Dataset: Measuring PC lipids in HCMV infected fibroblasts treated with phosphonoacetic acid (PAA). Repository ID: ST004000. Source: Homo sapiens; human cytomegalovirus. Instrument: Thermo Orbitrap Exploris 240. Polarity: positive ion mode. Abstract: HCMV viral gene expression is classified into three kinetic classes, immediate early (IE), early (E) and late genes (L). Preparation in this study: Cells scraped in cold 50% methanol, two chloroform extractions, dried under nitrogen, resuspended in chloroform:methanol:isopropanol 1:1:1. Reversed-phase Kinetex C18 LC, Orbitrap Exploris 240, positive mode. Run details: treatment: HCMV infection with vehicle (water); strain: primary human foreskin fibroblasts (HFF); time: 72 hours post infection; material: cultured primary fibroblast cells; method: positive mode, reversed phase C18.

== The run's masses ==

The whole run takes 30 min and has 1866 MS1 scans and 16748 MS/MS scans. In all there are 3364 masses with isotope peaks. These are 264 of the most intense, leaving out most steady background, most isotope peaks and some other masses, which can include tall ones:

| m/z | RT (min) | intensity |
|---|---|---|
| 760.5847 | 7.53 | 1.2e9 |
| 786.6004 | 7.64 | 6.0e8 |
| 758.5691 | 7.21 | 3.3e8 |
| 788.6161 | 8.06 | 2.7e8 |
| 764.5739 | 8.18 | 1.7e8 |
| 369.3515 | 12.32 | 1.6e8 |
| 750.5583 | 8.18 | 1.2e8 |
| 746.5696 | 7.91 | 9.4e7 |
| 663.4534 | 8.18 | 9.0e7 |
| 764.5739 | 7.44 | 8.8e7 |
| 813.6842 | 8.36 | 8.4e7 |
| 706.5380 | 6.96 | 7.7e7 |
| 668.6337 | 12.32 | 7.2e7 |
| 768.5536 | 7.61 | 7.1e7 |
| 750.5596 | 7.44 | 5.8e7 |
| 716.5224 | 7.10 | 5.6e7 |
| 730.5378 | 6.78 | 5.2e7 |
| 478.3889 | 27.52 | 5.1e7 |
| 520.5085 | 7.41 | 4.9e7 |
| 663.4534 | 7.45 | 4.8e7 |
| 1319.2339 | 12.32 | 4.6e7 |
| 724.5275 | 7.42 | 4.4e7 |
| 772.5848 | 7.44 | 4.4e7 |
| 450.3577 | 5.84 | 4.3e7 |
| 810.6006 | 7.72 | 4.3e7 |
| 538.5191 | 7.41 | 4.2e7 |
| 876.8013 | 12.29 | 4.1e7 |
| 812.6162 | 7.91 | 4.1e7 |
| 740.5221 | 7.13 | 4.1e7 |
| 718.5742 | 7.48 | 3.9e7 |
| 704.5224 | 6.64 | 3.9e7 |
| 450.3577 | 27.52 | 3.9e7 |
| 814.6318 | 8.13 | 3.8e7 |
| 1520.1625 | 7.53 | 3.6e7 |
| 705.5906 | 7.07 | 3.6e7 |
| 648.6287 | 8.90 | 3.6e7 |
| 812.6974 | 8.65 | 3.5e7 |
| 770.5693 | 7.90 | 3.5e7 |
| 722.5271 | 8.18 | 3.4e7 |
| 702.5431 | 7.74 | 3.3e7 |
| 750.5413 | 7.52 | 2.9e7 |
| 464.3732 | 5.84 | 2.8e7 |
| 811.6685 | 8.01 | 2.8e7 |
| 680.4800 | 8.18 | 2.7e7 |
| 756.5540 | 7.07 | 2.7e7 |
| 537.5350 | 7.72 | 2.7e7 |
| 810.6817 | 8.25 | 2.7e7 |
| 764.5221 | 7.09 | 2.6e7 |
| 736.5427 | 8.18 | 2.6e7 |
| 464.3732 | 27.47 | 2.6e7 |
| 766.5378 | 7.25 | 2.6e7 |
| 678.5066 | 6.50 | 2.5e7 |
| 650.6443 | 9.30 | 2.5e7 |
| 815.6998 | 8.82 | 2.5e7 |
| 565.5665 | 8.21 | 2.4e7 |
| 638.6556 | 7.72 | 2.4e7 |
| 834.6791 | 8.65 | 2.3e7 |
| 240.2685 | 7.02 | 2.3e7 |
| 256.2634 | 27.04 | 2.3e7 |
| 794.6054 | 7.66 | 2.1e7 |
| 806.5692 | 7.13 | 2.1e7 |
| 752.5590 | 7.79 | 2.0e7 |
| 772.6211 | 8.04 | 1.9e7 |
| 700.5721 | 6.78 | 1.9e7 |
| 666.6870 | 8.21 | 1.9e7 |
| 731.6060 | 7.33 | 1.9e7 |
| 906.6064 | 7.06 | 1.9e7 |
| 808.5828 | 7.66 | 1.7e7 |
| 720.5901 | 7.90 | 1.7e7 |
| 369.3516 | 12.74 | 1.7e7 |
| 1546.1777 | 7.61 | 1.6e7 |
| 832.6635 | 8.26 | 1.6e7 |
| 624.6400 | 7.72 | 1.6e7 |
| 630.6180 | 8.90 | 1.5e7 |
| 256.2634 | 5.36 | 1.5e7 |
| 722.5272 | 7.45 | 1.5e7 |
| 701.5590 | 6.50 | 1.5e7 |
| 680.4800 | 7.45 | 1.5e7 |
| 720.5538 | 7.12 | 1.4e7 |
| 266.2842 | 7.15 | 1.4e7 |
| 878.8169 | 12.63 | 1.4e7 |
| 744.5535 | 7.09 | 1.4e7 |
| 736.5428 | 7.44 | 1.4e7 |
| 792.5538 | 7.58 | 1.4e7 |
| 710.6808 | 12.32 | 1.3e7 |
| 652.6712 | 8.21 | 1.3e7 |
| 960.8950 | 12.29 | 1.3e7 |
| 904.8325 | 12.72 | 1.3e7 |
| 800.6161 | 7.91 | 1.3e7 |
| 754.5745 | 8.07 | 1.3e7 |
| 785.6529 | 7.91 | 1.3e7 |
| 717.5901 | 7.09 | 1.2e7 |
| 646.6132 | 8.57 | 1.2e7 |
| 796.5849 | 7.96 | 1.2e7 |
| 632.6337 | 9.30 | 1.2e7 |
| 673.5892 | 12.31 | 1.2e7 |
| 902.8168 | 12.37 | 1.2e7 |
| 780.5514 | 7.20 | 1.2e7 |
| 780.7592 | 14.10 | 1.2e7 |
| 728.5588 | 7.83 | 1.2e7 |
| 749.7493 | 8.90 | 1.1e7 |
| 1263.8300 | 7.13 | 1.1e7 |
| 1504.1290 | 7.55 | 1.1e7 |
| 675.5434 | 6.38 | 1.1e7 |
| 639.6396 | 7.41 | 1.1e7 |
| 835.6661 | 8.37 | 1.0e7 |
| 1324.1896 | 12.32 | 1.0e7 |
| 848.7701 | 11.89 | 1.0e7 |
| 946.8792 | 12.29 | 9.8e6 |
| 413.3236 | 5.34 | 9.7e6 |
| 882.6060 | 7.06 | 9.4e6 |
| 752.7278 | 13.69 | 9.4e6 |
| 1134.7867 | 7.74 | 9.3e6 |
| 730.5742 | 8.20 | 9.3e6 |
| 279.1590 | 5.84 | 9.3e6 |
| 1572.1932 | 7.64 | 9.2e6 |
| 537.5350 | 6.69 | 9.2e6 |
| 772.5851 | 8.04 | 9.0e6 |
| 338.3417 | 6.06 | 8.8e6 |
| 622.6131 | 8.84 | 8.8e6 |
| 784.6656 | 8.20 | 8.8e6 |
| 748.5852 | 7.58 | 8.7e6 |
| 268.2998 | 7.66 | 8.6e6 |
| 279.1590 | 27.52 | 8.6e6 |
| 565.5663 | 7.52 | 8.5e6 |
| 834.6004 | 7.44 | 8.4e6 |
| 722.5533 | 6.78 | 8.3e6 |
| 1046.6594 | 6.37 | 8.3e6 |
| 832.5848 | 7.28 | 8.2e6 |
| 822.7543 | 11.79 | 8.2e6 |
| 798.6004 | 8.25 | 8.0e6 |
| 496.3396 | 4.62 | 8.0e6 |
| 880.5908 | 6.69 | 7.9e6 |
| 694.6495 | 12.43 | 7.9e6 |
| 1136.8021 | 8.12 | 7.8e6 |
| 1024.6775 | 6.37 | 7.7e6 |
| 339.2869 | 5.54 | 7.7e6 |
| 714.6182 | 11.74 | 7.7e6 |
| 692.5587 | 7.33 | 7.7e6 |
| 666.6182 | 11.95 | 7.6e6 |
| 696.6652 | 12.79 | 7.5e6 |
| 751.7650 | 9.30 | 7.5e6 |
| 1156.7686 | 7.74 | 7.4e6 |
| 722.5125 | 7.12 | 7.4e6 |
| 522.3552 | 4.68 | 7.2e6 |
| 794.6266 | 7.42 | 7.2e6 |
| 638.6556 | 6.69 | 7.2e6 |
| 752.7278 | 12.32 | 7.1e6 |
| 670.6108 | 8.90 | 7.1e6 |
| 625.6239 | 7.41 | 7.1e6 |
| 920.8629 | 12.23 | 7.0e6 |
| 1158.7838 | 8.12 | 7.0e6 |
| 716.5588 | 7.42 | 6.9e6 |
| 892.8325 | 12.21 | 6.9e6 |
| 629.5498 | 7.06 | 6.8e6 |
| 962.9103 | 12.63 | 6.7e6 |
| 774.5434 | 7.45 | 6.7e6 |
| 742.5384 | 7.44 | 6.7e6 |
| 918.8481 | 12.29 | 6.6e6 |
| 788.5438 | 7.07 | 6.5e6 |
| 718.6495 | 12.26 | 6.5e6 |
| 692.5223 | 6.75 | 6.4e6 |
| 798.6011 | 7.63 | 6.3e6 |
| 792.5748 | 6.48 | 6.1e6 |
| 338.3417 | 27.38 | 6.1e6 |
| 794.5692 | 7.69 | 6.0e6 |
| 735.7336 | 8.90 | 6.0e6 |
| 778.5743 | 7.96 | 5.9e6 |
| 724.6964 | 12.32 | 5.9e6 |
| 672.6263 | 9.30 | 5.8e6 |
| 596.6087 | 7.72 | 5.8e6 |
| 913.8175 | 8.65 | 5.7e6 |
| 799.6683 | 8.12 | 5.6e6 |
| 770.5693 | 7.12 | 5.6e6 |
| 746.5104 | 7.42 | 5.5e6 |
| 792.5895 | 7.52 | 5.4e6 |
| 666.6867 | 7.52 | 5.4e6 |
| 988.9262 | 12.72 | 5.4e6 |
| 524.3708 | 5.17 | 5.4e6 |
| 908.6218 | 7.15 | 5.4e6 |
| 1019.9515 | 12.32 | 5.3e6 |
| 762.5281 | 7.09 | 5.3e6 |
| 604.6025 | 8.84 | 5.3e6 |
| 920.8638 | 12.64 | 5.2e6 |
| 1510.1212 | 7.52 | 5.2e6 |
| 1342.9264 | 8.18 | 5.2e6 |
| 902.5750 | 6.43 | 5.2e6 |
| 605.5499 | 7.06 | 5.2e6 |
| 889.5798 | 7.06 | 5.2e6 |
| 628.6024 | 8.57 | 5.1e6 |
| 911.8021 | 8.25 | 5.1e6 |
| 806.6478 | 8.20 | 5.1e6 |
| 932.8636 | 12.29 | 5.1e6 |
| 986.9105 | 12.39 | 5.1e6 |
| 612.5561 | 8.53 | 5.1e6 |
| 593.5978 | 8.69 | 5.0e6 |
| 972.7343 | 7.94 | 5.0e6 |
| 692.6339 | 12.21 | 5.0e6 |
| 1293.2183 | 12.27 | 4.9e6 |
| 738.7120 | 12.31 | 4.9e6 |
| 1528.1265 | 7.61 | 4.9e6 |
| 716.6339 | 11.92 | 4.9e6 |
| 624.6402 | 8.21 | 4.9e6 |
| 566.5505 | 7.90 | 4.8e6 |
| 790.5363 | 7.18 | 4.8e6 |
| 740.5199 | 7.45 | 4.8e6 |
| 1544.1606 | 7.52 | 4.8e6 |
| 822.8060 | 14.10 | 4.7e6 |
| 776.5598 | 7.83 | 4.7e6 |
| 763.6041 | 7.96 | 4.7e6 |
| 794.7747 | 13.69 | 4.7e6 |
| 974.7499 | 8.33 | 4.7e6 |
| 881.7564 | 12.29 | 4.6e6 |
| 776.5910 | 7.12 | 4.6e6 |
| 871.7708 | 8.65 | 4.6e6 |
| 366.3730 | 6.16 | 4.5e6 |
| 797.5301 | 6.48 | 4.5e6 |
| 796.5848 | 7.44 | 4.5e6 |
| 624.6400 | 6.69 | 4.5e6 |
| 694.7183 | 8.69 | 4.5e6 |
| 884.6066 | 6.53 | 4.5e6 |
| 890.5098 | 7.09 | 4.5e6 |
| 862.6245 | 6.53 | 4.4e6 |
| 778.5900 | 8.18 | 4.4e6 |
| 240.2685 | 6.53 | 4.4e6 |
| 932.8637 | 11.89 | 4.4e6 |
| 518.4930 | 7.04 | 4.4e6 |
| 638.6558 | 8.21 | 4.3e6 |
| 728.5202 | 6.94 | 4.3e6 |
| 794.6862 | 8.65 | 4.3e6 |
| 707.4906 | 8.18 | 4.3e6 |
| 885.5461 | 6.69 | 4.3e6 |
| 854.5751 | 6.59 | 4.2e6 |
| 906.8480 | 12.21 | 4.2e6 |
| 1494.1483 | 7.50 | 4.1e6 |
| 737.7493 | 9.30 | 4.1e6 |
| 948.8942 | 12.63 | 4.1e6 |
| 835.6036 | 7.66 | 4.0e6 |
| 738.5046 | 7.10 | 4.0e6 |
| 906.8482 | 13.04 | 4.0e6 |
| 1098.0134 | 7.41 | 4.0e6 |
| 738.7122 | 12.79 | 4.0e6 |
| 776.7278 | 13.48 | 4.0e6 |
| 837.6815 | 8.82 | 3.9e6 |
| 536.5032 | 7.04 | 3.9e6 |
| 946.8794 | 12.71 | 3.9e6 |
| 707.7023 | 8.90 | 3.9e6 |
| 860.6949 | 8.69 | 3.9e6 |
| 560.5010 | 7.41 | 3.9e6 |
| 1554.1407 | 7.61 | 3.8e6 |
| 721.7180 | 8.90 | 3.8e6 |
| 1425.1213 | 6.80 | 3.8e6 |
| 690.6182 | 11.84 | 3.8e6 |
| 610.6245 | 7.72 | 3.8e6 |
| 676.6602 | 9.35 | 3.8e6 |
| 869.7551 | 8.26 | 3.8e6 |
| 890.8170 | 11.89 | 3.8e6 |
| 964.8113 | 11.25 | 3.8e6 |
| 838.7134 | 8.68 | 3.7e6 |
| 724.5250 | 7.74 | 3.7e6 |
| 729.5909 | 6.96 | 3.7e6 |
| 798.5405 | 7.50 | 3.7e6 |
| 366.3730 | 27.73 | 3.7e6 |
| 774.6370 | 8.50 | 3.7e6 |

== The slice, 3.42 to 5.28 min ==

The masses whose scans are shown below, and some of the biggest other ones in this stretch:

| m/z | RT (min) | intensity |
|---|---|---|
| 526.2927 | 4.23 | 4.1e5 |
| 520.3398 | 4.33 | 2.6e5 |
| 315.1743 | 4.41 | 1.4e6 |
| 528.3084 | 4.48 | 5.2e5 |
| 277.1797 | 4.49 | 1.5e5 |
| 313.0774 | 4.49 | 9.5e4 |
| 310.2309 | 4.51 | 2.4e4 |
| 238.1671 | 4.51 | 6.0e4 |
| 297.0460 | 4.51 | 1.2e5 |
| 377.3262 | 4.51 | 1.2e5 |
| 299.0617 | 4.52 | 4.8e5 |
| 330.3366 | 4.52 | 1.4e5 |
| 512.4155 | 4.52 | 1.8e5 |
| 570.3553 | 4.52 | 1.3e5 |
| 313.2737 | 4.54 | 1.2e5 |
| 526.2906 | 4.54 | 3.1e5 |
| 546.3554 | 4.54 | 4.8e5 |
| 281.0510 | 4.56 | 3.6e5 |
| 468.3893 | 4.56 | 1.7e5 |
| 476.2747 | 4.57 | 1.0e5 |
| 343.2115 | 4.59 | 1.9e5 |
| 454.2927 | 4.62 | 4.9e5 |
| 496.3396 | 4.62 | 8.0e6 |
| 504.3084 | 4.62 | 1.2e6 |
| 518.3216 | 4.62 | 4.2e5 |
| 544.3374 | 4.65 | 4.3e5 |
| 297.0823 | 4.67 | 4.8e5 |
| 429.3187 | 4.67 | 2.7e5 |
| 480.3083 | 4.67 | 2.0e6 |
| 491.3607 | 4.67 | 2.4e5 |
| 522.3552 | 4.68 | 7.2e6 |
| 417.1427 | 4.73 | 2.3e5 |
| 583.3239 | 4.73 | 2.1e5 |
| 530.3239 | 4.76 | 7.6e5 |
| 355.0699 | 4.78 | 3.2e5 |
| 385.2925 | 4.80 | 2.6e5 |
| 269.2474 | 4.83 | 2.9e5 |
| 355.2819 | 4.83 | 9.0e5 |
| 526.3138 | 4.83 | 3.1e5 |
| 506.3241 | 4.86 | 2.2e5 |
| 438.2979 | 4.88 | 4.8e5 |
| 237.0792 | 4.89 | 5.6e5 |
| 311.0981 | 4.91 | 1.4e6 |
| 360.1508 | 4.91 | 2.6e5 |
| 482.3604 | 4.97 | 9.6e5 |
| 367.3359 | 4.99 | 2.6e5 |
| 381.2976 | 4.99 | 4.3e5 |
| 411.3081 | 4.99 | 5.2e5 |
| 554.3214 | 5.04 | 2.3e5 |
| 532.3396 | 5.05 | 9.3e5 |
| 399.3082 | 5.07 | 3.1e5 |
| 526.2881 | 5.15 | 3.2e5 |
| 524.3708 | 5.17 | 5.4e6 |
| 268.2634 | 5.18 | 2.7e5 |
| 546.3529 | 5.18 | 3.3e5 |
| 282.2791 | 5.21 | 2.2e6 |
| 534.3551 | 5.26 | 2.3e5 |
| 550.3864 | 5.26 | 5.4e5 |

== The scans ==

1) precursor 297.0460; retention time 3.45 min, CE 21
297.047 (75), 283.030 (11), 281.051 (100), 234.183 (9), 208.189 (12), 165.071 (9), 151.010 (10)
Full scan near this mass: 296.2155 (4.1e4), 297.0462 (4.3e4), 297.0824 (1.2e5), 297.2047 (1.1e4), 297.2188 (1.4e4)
Reads as siloxane background ion. The spectrum may be mixed.

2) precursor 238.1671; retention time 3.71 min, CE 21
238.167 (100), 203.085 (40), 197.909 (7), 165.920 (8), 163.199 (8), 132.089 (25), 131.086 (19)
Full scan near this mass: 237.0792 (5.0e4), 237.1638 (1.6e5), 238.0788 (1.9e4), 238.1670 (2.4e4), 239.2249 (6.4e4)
The ion is C18H21+. What was isolated is the M+1 isotope of that ion. The spectrum may be mixed.

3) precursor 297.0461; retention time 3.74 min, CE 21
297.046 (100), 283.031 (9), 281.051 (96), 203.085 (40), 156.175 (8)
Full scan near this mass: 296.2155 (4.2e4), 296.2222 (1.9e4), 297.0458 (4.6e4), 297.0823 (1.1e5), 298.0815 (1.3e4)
Reads as siloxane background ion. The spectrum may be mixed.

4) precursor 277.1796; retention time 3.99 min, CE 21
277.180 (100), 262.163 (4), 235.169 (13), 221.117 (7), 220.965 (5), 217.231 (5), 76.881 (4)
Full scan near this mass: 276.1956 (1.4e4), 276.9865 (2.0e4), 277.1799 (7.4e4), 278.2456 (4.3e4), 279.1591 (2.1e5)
Tentative composition C17H25O3+.
Peak formulas, by exact mass: 221.117: C13H17O3+ loss of C4H8; 235.169: C15H23O2+ loss of C2H2O; 277.180: C17H25O3+ precursor

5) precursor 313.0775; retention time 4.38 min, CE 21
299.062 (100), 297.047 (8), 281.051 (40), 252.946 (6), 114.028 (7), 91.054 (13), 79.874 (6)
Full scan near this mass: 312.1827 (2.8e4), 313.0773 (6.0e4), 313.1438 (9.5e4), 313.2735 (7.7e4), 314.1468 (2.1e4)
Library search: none. No confident formula. Losses from the precursor: CH4O to 281.051. The spectrum may be mixed.

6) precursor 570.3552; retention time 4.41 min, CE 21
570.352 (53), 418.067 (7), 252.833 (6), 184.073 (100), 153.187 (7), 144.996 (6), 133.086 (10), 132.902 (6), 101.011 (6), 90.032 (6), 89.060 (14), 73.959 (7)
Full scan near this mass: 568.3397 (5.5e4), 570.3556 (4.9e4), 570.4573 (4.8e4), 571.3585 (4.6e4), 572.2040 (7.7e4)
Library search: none. No confident formula.

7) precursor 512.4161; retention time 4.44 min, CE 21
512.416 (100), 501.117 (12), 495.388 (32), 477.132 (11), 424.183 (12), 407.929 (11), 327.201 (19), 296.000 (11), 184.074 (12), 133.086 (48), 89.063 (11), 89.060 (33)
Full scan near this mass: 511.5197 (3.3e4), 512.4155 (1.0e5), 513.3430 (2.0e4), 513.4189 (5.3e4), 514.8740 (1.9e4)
Tentative composition C26H58NO8+.
Candidates for C26H54O8 [M+NH4]+, with the chance of each: 0.34 Dodecylheptaglycol, CCCCCCCCCCCCOCCOCCOCCOCCOCCOCCOCCO; 0.66 not listed
Peak formulas, by exact mass: 89.060: C4H9O2+; 133.086: C6H13O3+; 327.201: C14H31O8+ loss of C12H27N; 495.388: C26H55O8+ loss of NH3; 512.416: C26H58NO8+ precursor

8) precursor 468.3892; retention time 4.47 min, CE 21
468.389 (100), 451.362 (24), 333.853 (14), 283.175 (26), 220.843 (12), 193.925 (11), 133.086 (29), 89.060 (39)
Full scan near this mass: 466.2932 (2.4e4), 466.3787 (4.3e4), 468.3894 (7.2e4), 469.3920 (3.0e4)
Ion C24H54NO7+, likely [M+NH4]+ of C24H50O7; structure open.
Candidates for C24H50O7 [M+NH4]+, with the chance of each: 0.26 Hexaethylene glycol monododecyl ether, CCCCCCCCCCCCOCCOCCOCCOCCOCCOCCO; 0.04 CCCCCCCCCCC(C)OCCOCCOCCOCCOCCOCCO (in silico); 0.03 CCCCCCCC(CCCC)OCCOCCOCCOCCOCCOCCO; 0.67 not listed
Peak formulas, by exact mass: 283.175: C12H27O7+ loss of C12H27N; 451.362: C24H51O7+ loss of NH3; 468.389: C24H54NO7+ precursor

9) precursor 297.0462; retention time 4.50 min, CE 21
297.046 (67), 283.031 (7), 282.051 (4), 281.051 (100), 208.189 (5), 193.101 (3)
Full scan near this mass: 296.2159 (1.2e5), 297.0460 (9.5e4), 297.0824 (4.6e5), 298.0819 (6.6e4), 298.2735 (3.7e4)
Reads as siloxane background ion. The spectrum may be mixed.

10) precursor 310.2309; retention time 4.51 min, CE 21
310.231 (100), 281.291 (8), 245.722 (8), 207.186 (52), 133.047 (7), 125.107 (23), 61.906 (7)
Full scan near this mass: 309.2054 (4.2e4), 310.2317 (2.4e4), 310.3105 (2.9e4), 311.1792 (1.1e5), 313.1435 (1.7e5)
Tentative composition C17H32N3S+. This scan alone may not settle the call. The spectrum may be mixed.
Peak formulas, by exact mass: 125.107: C7H13N2+ loss of C10H19NS; 207.186: C13H23N2+ loss of C4H9NS; 310.231: C17H32N3S+ precursor

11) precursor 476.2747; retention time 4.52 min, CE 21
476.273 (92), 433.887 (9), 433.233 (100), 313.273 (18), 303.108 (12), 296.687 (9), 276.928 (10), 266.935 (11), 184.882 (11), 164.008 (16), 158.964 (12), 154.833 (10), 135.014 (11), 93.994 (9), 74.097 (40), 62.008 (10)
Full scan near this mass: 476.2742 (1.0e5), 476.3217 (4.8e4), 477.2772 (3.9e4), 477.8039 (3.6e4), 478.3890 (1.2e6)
A weak lead: LPE 16:0, C21H44NO7P, [M+Na]+.
Peak formulas, by exact mass: 74.097: C4H12N+; 164.008: C2H8NNaO4P+; 313.273: C19H37O3+ loss of C2H7NNaO4P; 433.233: C19H39NaO7P+ loss of C2H5N; 476.273: C21H44NNaO7P+ precursor

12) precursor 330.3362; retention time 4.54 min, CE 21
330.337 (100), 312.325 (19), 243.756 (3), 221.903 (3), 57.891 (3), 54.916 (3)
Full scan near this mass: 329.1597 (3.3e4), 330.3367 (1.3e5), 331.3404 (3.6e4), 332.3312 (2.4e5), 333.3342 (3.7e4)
Tentative composition C20H44NO2+.
Peak formulas, by exact mass: 312.325: C20H42NO+ loss of H2O; 330.337: C20H44NO2+ precursor

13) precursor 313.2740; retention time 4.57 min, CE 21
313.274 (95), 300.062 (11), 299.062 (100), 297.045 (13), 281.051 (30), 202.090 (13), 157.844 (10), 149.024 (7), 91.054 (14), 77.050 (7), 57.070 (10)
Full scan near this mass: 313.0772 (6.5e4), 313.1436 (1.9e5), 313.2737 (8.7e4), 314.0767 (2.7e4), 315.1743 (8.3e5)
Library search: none. No confident formula. The spectrum may be mixed.

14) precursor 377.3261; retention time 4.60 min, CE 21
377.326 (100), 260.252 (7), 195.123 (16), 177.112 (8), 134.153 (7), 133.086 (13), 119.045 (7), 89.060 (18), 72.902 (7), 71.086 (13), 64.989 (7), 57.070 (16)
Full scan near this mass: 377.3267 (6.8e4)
Tentatively 2-[2-[2-(2-tridecoxyethoxy)ethoxy]ethoxy]ethanol, CCCCCCCCCCCCCOCCOCCOCCOCCO or a related isomer (C21H44O5, [M+H]+).
Peak formulas, by exact mass: 57.070: C4H9+; 71.086: C5H11+; 195.123: C8H19O5+ loss of C13H26; 377.326: C21H45O5+ precursor

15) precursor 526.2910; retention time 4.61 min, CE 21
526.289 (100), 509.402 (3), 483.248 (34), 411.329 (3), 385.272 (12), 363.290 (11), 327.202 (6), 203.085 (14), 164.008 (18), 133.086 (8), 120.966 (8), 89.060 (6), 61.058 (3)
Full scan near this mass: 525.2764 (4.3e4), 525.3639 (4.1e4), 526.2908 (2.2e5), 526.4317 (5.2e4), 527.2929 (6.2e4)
A weak lead: PE O-20:3, C25H46NO7P, [M+Na]+.
Peak formulas, by exact mass: 164.008: C2H8NNaO4P+; 203.085: C16H11+; 363.290: C23H39O3+ loss of C2H7NNaO4P; 483.248: C23H41NaO7P+ loss of C2H5N; 526.289: C25H46NNaO7P+ precursor

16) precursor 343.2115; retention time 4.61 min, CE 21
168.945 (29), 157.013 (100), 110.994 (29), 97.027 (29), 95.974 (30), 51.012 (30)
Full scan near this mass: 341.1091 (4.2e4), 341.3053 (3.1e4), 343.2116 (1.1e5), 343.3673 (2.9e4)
The ion is C18H31O6+. This scan alone may not settle the call. Much of the strong signal is not assigned to this ion.

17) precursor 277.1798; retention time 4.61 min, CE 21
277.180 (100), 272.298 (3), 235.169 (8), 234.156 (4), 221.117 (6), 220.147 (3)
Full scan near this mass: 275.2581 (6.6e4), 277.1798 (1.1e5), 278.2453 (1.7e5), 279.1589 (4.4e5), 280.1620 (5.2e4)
The ion is C17H25O3+.
Peak formulas, by exact mass: 221.117: C13H17O3+ loss of C4H8; 235.169: C15H23O2+ loss of C2H2O; 277.180: C17H25O3+ precursor

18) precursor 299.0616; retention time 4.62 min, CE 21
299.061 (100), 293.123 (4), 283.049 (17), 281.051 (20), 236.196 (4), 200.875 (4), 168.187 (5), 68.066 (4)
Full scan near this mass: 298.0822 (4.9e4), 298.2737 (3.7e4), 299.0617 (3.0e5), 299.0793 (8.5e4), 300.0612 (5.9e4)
The ion is C20H12OP+. Possibly formed in the source.

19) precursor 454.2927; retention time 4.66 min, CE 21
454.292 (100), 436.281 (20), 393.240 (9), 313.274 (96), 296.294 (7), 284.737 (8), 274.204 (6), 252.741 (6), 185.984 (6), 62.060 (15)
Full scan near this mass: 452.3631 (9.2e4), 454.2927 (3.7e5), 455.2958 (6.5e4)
Elutes with scan 11, and the two masses fit one molecule, C21H44NO7P, as [M+Na]+ there and [M+H]+ here. LPE 16:0, C21H44NO7P, [M+H]+; lysophosphatidylethanolamine by its class-specific fragments. The spectrum gives chain length, not branching or attachment site.
Peak formulas, by exact mass: 62.060: C2H8NO+; 296.294: C19H38NO+ loss of C2H7O6P; 313.274: C19H37O3+ loss of C2H8NO4P; 393.240: C19H38O6P+ loss of C2H7NO; 436.281: C21H43NO6P+ loss of H2O; 454.292: C21H45NO7P+ precursor

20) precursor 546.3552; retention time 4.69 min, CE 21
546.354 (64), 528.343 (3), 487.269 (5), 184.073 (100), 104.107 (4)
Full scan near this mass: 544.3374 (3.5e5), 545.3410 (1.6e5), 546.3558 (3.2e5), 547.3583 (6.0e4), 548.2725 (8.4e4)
[M+H]+ of LPC 20:3, C28H52NO7P (rule-based lipid annotation).
Peak formulas, by exact mass: 104.107: C5H14NO+; 184.073: C5H15NO4P+; 546.354: C28H53NO7P+ precursor

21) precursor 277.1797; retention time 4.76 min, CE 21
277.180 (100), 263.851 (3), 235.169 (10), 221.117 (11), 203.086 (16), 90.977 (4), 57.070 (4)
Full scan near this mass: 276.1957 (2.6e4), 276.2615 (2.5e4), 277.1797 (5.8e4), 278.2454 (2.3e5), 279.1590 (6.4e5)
Tentative composition C17H25O3+.
Candidates for C17H24O3 [M+H]+, with the chance of each: 0.06 5-methoxy-2,2-dimethyl-7-pentyl-3H-chromen-4-one, CCCCCc1cc(OC)c2c(c1)OC(C)(C)CC2=O; 0.06 (2,6-ditert-butyl-4-formylphenyl) acetate, CC(=O)Oc1c(C(C)(C)C)cc(C=O)cc1C(C)(C)C; 0.05 (6-tert-butyl-2,2,4-trimethyl-3H-1-benzofuran-5-yl) acetate, CC(=O)Oc1c(C(C)(C)C)cc2c(c1C)CC(C)(C)O2; 0.83 not listed
Peak formulas, by exact mass: 57.070: C4H9+; 221.117: C13H17O3+ loss of C4H8; 235.169: C15H23O2+ loss of C2H2O; 277.180: C17H25O3+ precursor

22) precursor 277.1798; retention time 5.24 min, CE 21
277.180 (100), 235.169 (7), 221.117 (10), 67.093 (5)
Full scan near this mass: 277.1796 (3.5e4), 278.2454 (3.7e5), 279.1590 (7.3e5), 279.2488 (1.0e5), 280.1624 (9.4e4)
The ion is C17H25O3+.
Peak formulas, by exact mass: 221.117: C13H17O3+ loss of C4H8; 235.169: C15H23O2+ loss of C2H2O; 277.180: C17H25O3+ precursor

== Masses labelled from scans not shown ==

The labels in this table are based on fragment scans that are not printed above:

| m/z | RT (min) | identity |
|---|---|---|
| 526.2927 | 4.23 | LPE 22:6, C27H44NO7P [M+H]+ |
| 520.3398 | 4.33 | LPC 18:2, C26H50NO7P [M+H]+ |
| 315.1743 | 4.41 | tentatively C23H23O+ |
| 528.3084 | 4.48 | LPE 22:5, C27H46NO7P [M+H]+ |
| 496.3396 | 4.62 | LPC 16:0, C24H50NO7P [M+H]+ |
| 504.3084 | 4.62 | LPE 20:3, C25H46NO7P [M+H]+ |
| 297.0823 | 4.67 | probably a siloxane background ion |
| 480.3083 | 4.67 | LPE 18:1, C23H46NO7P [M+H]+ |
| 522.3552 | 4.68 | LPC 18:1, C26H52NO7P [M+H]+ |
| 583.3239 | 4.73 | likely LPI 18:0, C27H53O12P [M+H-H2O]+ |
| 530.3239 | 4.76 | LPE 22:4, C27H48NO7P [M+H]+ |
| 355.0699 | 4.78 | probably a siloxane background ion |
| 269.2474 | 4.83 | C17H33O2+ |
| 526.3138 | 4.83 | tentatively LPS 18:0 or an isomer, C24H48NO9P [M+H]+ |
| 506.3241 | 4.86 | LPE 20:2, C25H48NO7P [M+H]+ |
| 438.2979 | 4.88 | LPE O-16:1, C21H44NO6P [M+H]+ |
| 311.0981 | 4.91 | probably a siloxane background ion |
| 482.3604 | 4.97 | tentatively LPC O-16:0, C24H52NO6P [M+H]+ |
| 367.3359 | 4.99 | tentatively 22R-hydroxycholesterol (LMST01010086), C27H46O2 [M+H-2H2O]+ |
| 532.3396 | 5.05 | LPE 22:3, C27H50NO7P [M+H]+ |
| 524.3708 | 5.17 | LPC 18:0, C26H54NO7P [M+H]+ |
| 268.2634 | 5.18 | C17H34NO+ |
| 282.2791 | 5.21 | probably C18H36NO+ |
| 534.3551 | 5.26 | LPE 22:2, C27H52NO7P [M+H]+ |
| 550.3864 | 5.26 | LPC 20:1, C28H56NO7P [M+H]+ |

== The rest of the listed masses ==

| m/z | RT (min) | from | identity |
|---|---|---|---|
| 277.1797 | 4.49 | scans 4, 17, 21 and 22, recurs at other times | tentatively C17H25O3+ (perhaps background, or a peak's tail) |
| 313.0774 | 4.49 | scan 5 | not assigned |
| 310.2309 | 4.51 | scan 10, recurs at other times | tentatively C17H32N3S+ (the spectrum may be mixed) (perhaps background, or a peak's tail) |
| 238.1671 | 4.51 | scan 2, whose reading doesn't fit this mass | not assigned |
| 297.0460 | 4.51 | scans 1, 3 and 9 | probably a siloxane background ion |
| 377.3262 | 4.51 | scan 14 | tentatively 2-[2-[2-(2-tridecoxyethoxy)ethoxy]ethoxy]ethanol or an isomer, C21H44O5 [M+H]+, usually a lab contaminant |
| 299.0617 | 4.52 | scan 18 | probably C20H12OP+ |
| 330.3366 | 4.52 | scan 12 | tentatively C20H44NO2+ |
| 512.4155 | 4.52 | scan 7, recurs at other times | tentatively C26H58NO8+ (perhaps background, or a peak's tail) |
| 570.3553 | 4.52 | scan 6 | not assigned |
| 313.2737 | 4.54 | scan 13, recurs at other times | not assigned (perhaps background, or a peak's tail) |
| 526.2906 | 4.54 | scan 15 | tentatively PE O-20:3, C25H46NO7P [M+Na]+ |
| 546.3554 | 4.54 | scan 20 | LPC 20:3, C28H52NO7P [M+H]+ |
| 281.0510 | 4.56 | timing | probably an in-source fragment of the molecule that gives 299.0617 (C20H12OP+) |
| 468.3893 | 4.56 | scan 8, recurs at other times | probably C24H50O7 [M+NH4]+ (perhaps background, or a peak's tail) |
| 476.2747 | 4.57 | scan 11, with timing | probably [M+Na]+ of the molecule that gives 454.2927 (LPE 16:0) |
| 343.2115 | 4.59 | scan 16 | probably C18H31O6+ (the spectrum may be mixed) |
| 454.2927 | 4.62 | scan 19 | LPE 16:0, C21H44NO7P [M+H]+ |
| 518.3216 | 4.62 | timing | probably [M+Na]+ of the molecule that gives 496.3396 (LPC 16:0) |
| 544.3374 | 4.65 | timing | probably [M+Na]+ of the molecule that gives 522.3552 (LPC 18:1) |
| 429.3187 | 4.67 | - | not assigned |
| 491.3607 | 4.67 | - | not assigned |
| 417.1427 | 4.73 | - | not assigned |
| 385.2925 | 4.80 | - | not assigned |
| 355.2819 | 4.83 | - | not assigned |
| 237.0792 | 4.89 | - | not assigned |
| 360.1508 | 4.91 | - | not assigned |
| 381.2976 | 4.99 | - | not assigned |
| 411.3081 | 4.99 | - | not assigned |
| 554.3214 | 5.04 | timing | probably [M+Na]+ of the molecule that gives 532.3396 (LPE 22:3) |
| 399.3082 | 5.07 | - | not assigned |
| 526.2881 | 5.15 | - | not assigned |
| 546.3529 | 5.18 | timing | probably [M+Na]+ of the molecule that gives 524.3708 (LPC 18:0) |

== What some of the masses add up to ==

- At 4.62 min, 2 masses probably come from one molecule, LPE 16:0 (C21H44NO7P): 454.2927 [M+H]+ and 476.2747 [M+Na]+.
- At 4.62 min, 2 masses probably come from one molecule, LPC 16:0 (C24H50NO7P): 496.3396 [M+H]+ and 518.3216 [M+Na]+.
- At 4.68 min, 2 masses probably come from one molecule, LPC 18:1 (C26H52NO7P): 522.3552 [M+H]+ and 544.3374 [M+Na]+.
- At 5.05 min, 2 masses probably come from one molecule, LPE 22:3 (C27H50NO7P): 532.3396 [M+H]+ and 554.3214 [M+Na]+.
- At 5.17 min, 2 masses probably come from one molecule, LPC 18:0 (C26H54NO7P): 524.3708 [M+H]+ and 546.3529 [M+Na]+.